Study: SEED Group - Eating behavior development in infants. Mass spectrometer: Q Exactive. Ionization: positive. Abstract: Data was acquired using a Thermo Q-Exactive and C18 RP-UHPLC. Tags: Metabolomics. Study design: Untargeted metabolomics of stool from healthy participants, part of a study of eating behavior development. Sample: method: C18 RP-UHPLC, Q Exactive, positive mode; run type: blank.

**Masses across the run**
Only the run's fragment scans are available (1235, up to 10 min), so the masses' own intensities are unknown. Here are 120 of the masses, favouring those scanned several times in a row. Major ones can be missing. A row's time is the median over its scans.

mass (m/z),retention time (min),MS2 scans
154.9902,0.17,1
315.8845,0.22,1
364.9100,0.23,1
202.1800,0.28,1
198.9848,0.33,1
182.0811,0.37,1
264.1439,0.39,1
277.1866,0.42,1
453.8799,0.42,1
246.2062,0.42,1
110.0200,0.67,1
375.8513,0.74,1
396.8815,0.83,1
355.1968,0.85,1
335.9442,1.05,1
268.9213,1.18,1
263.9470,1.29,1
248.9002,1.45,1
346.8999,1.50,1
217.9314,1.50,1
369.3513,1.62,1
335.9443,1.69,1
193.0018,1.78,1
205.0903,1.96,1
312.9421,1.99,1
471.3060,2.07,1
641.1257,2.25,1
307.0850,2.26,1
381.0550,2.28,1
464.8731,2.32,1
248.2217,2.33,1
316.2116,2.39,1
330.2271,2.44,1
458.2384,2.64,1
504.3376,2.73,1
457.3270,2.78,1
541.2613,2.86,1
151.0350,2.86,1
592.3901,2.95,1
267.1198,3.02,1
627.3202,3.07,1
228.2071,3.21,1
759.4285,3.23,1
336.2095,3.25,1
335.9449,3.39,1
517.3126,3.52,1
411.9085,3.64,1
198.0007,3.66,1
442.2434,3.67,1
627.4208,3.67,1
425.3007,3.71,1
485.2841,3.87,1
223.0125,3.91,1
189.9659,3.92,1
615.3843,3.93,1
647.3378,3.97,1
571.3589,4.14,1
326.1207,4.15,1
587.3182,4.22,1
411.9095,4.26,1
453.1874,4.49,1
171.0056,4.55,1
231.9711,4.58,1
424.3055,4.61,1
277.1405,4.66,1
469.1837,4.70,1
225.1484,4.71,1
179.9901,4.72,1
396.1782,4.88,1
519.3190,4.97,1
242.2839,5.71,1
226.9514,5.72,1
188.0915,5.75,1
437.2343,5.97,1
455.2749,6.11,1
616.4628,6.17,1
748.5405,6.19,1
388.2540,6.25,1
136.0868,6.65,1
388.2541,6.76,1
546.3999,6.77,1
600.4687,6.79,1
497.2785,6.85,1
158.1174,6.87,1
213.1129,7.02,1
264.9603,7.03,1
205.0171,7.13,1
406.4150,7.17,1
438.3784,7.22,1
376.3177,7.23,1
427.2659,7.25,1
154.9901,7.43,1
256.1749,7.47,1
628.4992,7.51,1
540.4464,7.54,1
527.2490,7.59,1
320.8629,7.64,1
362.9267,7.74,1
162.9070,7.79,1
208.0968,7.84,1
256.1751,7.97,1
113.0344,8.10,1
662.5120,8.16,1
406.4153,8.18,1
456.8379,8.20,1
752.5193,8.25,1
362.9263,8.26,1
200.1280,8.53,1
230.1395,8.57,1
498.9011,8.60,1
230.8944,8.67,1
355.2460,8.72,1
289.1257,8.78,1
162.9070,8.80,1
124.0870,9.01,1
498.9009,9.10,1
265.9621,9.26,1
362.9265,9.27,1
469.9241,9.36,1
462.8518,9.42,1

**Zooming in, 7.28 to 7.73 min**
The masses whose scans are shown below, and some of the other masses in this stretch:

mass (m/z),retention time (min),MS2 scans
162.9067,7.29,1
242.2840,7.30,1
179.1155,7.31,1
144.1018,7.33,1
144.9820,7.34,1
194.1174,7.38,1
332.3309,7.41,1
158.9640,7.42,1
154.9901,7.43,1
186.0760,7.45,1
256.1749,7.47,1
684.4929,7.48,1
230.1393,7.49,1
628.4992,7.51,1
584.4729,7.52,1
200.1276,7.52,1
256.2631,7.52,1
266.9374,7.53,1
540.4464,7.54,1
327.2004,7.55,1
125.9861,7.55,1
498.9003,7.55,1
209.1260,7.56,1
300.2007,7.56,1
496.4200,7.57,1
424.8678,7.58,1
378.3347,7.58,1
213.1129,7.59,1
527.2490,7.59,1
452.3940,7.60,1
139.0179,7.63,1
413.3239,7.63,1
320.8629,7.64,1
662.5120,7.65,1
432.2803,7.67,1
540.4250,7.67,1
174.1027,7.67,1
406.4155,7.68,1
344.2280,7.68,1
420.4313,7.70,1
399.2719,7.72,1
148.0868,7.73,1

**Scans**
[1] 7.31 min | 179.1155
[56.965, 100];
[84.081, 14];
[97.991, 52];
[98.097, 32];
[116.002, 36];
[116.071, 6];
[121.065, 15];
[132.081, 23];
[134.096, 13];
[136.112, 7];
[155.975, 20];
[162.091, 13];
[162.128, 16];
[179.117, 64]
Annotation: Small ions: 162.091 C10H12NO+, 98.097 C6H12N+, 84.081 C5H10N+.

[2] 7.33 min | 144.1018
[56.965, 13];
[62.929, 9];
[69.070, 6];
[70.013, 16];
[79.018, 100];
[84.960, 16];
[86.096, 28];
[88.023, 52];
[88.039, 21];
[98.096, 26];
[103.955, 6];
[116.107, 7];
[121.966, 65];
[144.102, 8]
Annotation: Composition C7H14NO2+; not identified further. Estimated probability 0.95.
Assigned peaks: 69.070: C5H9+ (loss of C2H5NO2); 79.018: C5H3O+; 86.096: C5H12N+ (loss of C2H2O2); 88.039: C3H6NO2+ (loss of C4H8); 98.096: C6H12N+ (loss of CH2O2); 116.107: C6H14NO+ (loss of CO); 144.102: C7H14NO2+ precursor

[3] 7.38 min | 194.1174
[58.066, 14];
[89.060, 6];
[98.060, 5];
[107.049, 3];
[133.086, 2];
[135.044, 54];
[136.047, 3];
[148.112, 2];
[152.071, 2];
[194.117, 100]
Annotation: Composition C11H16NO2+; not identified further. Estimated probability 0.99.
Assigned peaks: 58.066: C3H8N+ (loss of C8H8O2); 98.060: C5H8NO+ (loss of C6H8O); 107.049: C7H7O+ (loss of C4H9NO); 135.044: C8H7O2+ (loss of C3H9N); 194.117: C11H16NO2+ precursor
Structure candidates for C11H16NO2 [M]+, most likely first: C[N+](C)(C)CC(=O)c1ccc(O)cc1 (in silico): 0.06; (4-carboxyphenyl)methyl-trimethylazanium, C[N+](C)(C)Cc1ccc(C(=O)O)cc1: 0.04; other: 0.90

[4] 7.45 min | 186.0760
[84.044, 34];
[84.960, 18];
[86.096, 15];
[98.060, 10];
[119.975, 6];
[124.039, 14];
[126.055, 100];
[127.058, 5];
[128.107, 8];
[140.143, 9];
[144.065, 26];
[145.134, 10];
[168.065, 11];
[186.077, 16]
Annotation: Composition C8H12NO4+; not identified further. Estimated probability 1.00.
Assigned peaks: 84.044: C4H6NO+ (loss of C4H6O3); 86.096: C5H12N+ (loss of C3O4); 98.060: C5H8NO+ (loss of C3H4O3); 124.039: C6H6NO2+ (loss of C2H6O2); 126.055: C6H8NO2+ (loss of C2H4O2); 144.065: C6H10NO3+ (loss of C2H2O); 168.065: C8H10NO3+ (loss of H2O); 186.077: C8H12NO4+ precursor
Structure candidates, most likely first: CC(=O)NC1C2OCC(O2)C(O)C1O as [M+H-H2O]+: 0.06; N-acetylglucosamine, CC(=O)NC1C(O)OC(CO)C(O)C1O as [M+H-2H2O]+: 0.05; CC(=O)NC1=CC(O)C(CO)OC1O as [M+H-H2O]+: 0.03; other: 0.86

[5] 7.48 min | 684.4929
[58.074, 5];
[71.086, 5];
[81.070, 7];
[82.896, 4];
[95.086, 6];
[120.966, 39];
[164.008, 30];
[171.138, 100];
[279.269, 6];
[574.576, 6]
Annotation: Probably PE O-31:1, C36H72NO7P, as [M+Na]+. Estimated probability 0.82.
Assigned peaks: 71.086: C5H11+; 81.070: C6H9+; 95.086: C7H11+; 164.008: C2H8NNaO4P+; 171.138: C10H19O2+; 279.269: C19H35O+

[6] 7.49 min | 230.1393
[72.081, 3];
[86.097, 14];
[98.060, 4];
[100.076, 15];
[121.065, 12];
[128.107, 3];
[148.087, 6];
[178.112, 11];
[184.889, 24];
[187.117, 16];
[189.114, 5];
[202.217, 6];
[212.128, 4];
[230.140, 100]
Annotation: Ion formula probably C11H20NO4+. This scan alone may not settle the call.

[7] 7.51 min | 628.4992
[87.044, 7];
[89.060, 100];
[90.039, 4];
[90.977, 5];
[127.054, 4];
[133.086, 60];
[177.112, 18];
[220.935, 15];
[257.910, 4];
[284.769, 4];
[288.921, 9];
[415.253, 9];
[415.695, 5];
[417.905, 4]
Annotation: Tentatively CCCCCCCCCCCCCCOCCOCCOCCOCCOCCOCCOCCOCCOCCO or a related isomer (C32H66O10, [M+NH4]+). Estimated probability 0.64. Likely class: Organooxygen compounds.
Assigned peaks: 87.044: C4H7O2+; 89.060: C4H9O2+; 133.086: C6H13O3+; 177.112: C8H17O4+; 415.253: C18H39O10+

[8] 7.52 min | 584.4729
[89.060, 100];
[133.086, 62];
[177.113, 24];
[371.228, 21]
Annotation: Tentatively CCCCCCCCCCCCCCOCCOCCOCCOCCOCCOCCOCCOCCO or a related isomer (C30H62O9, [M+NH4]+). Estimated probability 0.60. Likely class: Organooxygen compounds.
Assigned peaks: 89.060: C4H9O2+; 133.086: C6H13O3+; 177.113: C8H17O4+; 371.228: C16H35O9+

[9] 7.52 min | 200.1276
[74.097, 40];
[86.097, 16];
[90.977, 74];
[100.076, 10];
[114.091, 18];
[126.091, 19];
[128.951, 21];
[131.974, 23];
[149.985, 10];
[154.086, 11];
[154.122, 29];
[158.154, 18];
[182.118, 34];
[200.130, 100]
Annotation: Losses from the precursor: H2O to 182.118, CH2O2 to 154.122, C2H6O to 154.086. Small ions: 154.122 C9H16NO+, 154.086 C8H12NO2+, 126.091 C7H12NO+, 114.091 C6H12NO+, 100.076 C5H10NO+, 86.097 C5H12N+, 74.097 C4H12N+.

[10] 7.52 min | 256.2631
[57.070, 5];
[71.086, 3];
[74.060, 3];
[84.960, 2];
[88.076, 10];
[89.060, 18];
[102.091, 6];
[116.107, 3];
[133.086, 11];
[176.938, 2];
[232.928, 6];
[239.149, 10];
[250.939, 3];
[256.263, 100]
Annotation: Composition C16H34NO+; not identified further.

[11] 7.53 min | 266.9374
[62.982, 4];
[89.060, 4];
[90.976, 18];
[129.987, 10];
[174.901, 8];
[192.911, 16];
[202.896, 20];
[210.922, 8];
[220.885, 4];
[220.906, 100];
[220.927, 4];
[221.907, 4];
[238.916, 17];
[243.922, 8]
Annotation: Likely inorganic or metal-containing ion. Estimated probability 0.80.

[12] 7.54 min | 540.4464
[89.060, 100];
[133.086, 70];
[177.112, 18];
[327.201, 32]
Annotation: Tentatively CCCCCCCCCCCCCCOCCOCCOCCOCCOCCOCCOCCO or a related isomer (C28H58O8, [M+NH4]+). Estimated probability 0.61.
Assigned peaks: 327.201: C14H31O8+

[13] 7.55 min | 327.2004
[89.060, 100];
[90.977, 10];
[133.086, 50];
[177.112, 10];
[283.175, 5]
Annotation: C14H30O8, seen as [M+H]+; assigned to heptaethylene glycol, OCCOCCOCCOCCOCCOCCOCCO. Estimated probability 0.98. Likely class: Organooxygen compounds.
Assigned peaks: 89.060: C4H9O2+ from *CCOCCO; 133.086: C6H13O3+ from *CCOCCOCCO; 177.112: C8H17O4+ from *CCOCCOCCOCCO; 283.175: C12H27O7+ (loss of C2H4O)
Structure candidates for C14H30O8 [M+H]+, most likely first: heptaethylene glycol, OCCOCCOCCOCCOCCOCCOCCO: 0.98; other: 0.02

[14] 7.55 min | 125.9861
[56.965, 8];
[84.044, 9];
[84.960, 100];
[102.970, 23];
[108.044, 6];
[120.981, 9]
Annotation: Probably not a sample metabolite as such: calcium adduct ion, CaC3H4NO2+. Estimated probability 0.65.

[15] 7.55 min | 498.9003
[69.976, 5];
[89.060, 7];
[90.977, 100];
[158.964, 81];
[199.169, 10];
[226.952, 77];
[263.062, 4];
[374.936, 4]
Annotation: Likely salt cluster ion. Estimated probability 0.96.

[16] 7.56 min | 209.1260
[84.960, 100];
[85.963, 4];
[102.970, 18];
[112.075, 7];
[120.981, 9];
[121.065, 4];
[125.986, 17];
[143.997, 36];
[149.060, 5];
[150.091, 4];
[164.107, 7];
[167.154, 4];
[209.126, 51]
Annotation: Composition C9H18N2NaO2+; not identified further. This ion alone may not settle the call. Some main peaks are unassigned, so the spectrum may be mixed.

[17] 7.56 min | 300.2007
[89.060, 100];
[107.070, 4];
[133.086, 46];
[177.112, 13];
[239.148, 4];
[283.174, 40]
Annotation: C12H26O7, seen as [M+NH4]+; assigned to Hexaethylene glycol, OCCOCCOCCOCCOCCOCCO. Estimated probability 0.94. Likely class: Organooxygen compounds.
Assigned peaks: 89.060: C4H9O2+ from *CCOCCO; 133.086: C6H13O3+ from *CCOCCOCCO; 283.174: C12H27O7+ (loss of NH3)
Structure candidates for C12H26O7 [M+NH4]+, most likely first: Hexaethylene glycol, OCCOCCOCCOCCOCCOCCO: 0.94; other: 0.06

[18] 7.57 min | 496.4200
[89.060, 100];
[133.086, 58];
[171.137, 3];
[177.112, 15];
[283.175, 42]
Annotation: C26H58NO7+; most likely C26H54O7 as [M+NH4]+. No structure assigned. Estimated probability 0.92. Likely class: Organooxygen compounds.
Assigned peaks: 283.175: C12H27O7+

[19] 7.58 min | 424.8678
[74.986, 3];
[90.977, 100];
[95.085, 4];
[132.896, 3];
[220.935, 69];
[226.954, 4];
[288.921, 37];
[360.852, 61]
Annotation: Likely inorganic or metal-containing ion. Estimated probability 0.80.

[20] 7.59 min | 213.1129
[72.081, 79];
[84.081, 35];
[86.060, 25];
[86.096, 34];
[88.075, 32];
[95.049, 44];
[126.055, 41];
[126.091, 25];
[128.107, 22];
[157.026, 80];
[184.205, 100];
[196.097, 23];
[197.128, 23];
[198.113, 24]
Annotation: Small ions: 95.049 C6H7O+, 88.075 C4H10NO+, 84.081 C5H10N+, 72.081 C4H10N+.

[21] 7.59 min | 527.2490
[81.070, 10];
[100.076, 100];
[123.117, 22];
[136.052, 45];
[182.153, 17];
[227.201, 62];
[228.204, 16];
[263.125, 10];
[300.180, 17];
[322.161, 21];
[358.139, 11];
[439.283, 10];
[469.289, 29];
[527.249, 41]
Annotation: Ion formula probably C24H41ClN2NaO7+. Estimated probability 0.53.
Assigned peaks: 81.070: C6H9+; 100.076: C5H10NO+; 123.117: C9H15+; 136.052: C5H11ClNO+; 182.153: C11H20NO+; 227.201: C14H27O2+; 263.125: C13H20NaO4+; 300.180: C15H26NO5+; 358.139: C15H26ClNNaO5+ (loss of C9H15NO2); 527.249: C24H41ClN2NaO7+ precursor

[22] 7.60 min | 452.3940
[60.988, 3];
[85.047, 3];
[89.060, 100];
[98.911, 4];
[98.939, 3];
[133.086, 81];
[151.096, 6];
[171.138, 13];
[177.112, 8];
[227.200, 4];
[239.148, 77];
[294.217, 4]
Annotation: [M+NH4]+ of C24H50O6; probably CCCCCCCCCCCCCCOCCOCCOCCOCCOCCO or a near isomer. Estimated probability 0.74.
Assigned peaks: 151.096: C6H15O4+; 171.138: C10H19O2+; 227.200: C14H27O2+; 239.148: C10H23O6+

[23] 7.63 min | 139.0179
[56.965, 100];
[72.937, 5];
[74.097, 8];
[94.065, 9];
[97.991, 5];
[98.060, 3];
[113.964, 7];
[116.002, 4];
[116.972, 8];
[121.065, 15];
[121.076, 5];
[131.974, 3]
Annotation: Likely inorganic or metal-containing ion. Estimated probability 0.80.

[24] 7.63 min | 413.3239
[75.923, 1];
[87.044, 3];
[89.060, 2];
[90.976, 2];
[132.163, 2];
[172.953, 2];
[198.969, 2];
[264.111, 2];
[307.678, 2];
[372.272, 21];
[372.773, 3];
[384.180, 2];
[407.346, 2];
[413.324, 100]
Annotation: Composition C22H46NaO5+; not identified further. This ion alone may not settle the call.

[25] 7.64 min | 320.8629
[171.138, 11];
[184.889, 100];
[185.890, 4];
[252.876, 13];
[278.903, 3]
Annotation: Likely inorganic or metal-containing ion. Estimated probability 0.80.

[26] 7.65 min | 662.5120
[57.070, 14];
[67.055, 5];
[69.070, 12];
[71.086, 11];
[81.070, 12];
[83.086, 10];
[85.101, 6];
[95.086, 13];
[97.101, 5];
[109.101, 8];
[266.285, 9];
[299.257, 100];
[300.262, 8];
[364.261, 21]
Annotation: C36H73NO7P+; most likely C36H72NO7P as [M+H]+. No structure assigned. Estimated probability 0.97. Likely class: Glycerophospholipids.
Assigned peaks: 57.070: C4H9+; 67.055: C5H7+; 69.070: C5H9+; 71.086: C5H11+; 81.070: C6H9+; 83.086: C6H11+; 85.101: C6H13+; 95.086: C7H11+; 97.101: C7H13+; 109.101: C8H13+; 266.285: C18H36N+; 299.257: C18H35O3+; 364.261: C18H39NO4P+

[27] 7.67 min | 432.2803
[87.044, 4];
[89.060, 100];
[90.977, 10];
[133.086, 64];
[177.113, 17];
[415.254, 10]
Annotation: [M+NH4]+ of C18H38O10, probably Nonaethylene glycol, OCCOCCOCCOCCOCCOCCOCCOCCOCCO. Estimated probability 0.87. Likely class: Organooxygen compounds.
Assigned peaks: 89.060: C4H9O2+ from *CCOCCO; 133.086: C6H13O3+ from *CCOCCOCCO; 177.113: C8H17O4+ from *CCOCCOCCOCCO; 415.254: C18H39O10+ (loss of NH3)
Structure candidates for C18H38O10 [M+NH4]+, most likely first: Nonaethylene glycol, OCCOCCOCCOCCOCCOCCOCCOCCOCCO: 0.87; other: 0.13

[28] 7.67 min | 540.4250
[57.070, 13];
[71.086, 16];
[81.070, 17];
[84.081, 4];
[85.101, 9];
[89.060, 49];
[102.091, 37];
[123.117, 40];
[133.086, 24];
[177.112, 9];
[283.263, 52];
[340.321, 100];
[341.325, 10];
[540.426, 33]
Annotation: C31H58NO6+; most likely C31H57NO6 as [M+H]+. No structure assigned. Estimated probability 0.91. Likely class: Fatty Acyls.
Assigned peaks: 57.070: C4H9+; 71.086: C5H11+; 81.070: C6H9+; 85.101: C6H13+; 102.091: C5H12NO+; 123.117: C9H15+; 283.263: C18H35O2+; 340.321: C21H42NO2+; 540.426: C31H58NO6+ precursor
Structure candidates for C31H57NO6 [M+H]+, most likely first: CCCCCCCCCCCCCCCC(=O)OCCN1C(C)(C)CC(OC(=O)CCC(=O)O)CC1(C)C (in silico): 0.23; other: 0.77

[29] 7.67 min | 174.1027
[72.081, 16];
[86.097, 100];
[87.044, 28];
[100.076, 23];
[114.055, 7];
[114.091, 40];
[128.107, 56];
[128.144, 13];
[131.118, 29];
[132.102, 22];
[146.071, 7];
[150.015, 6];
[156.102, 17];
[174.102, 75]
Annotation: Small ions: 146.071 C8H8N3+, 86.097 C5H12N+.

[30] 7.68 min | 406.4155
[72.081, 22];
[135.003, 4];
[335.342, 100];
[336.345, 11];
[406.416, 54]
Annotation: Composition C26H52N3+; not identified further. Estimated probability 0.96.
Assigned peaks: 72.081: C4H10N+; 335.342: C22H43N2+ (loss of C4H9N); 406.416: C26H52N3+ precursor

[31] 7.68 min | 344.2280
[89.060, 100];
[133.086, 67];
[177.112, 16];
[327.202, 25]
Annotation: C14H30O8, seen as [M+NH4]+; assigned to heptaethylene glycol, OCCOCCOCCOCCOCCOCCOCCO. Estimated probability 0.96. Likely class: Organooxygen compounds.
Assigned peaks: 89.060: C4H9O2+ from *CCOCCO; 133.086: C6H13O3+ from *CCOCCOCCO; 177.112: C8H17O4+ from *CCOCCOCCOCCO; 327.202: C14H31O8+ (loss of NH3)
Structure candidates for C14H30O8 [M+NH4]+, most likely first: heptaethylene glycol, OCCOCCOCCOCCOCCOCCOCCO: 0.96; other: 0.04

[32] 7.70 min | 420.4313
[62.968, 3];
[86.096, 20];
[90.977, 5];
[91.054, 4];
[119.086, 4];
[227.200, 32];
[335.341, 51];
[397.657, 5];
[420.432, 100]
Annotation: Ion formula probably C27H54N3+.

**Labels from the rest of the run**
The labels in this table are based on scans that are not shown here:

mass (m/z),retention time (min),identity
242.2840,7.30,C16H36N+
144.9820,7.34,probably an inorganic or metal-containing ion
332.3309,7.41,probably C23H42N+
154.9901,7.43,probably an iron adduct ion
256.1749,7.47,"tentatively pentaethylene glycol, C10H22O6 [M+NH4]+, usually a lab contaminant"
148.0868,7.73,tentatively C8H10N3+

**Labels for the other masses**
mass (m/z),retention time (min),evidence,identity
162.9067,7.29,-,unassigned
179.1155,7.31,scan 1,unassigned
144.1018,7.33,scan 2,C7H14NO2+
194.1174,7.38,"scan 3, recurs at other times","C11H16NO2+ (perhaps background, or a peak's tail)"
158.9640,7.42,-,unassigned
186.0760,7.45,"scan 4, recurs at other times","C8H12NO4+ (perhaps background, or a peak's tail)"
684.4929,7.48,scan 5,"likely PE O-31:1, C36H72NO7P [M+Na]+"
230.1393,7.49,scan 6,tentatively C11H20NO4+
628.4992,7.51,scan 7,"tentatively CCCCCCCCCCCCCCOCCOCCOCCOCCOCCOCCOCCOCCOCCO or an isomer, C32H66O10 [M+NH4]+, usually a lab contaminant"
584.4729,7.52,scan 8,"tentatively CCCCCCCCCCCCCCOCCOCCOCCOCCOCCOCCOCCOCCO or an isomer, C30H62O9 [M+NH4]+, usually a lab contaminant"
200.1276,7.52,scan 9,unassigned
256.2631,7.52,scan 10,probably C16H34NO+
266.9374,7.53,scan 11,probably an inorganic or metal-containing ion
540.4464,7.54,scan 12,"tentatively CCCCCCCCCCCCCCOCCOCCOCCOCCOCCOCCOCCO or an isomer, C28H58O8 [M+NH4]+, usually a lab contaminant"
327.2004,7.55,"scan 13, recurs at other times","heptaethylene glycol, C14H30O8 [M+H]+, usually a lab contaminant (perhaps background, or a peak's tail)"
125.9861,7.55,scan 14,probably a calcium adduct ion
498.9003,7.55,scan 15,probably a salt cluster ion
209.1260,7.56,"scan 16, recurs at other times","probably C9H18N2NaO2+ (the spectrum may be mixed) (perhaps background, or a peak's tail)"
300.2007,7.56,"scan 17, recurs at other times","Hexaethylene glycol, C12H26O7 [M+NH4]+, usually a lab contaminant (perhaps background, or a peak's tail)"
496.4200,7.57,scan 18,"probably C26H54O7 [M+NH4]+, in a PEG-type series, so probably a contaminant"
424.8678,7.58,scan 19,probably an inorganic or metal-containing ion
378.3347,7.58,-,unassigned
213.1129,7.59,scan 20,unassigned
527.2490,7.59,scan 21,tentatively C24H41ClN2NaO7+
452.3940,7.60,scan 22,"likely CCCCCCCCCCCCCCOCCOCCOCCOCCOCCO or an isomer, C24H50O6 [M+NH4]+, usually a lab contaminant"
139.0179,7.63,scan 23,probably an inorganic or metal-containing ion
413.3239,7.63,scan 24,probably C22H46NaO5+
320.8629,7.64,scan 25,probably an inorganic or metal-containing ion
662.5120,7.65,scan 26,probably C36H72NO7P [M+H]+
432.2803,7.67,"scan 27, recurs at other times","likely Nonaethylene glycol, C18H38O10 [M+NH4]+, usually a lab contaminant (perhaps background, or a peak's tail)"
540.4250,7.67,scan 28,probably C31H57NO6 [M+H]+
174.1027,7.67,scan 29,unassigned
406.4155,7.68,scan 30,C26H52N3+
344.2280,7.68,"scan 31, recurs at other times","heptaethylene glycol, C14H30O8 [M+NH4]+, usually a lab contaminant (perhaps background, or a peak's tail)"
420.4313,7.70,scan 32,tentatively C27H54N3+
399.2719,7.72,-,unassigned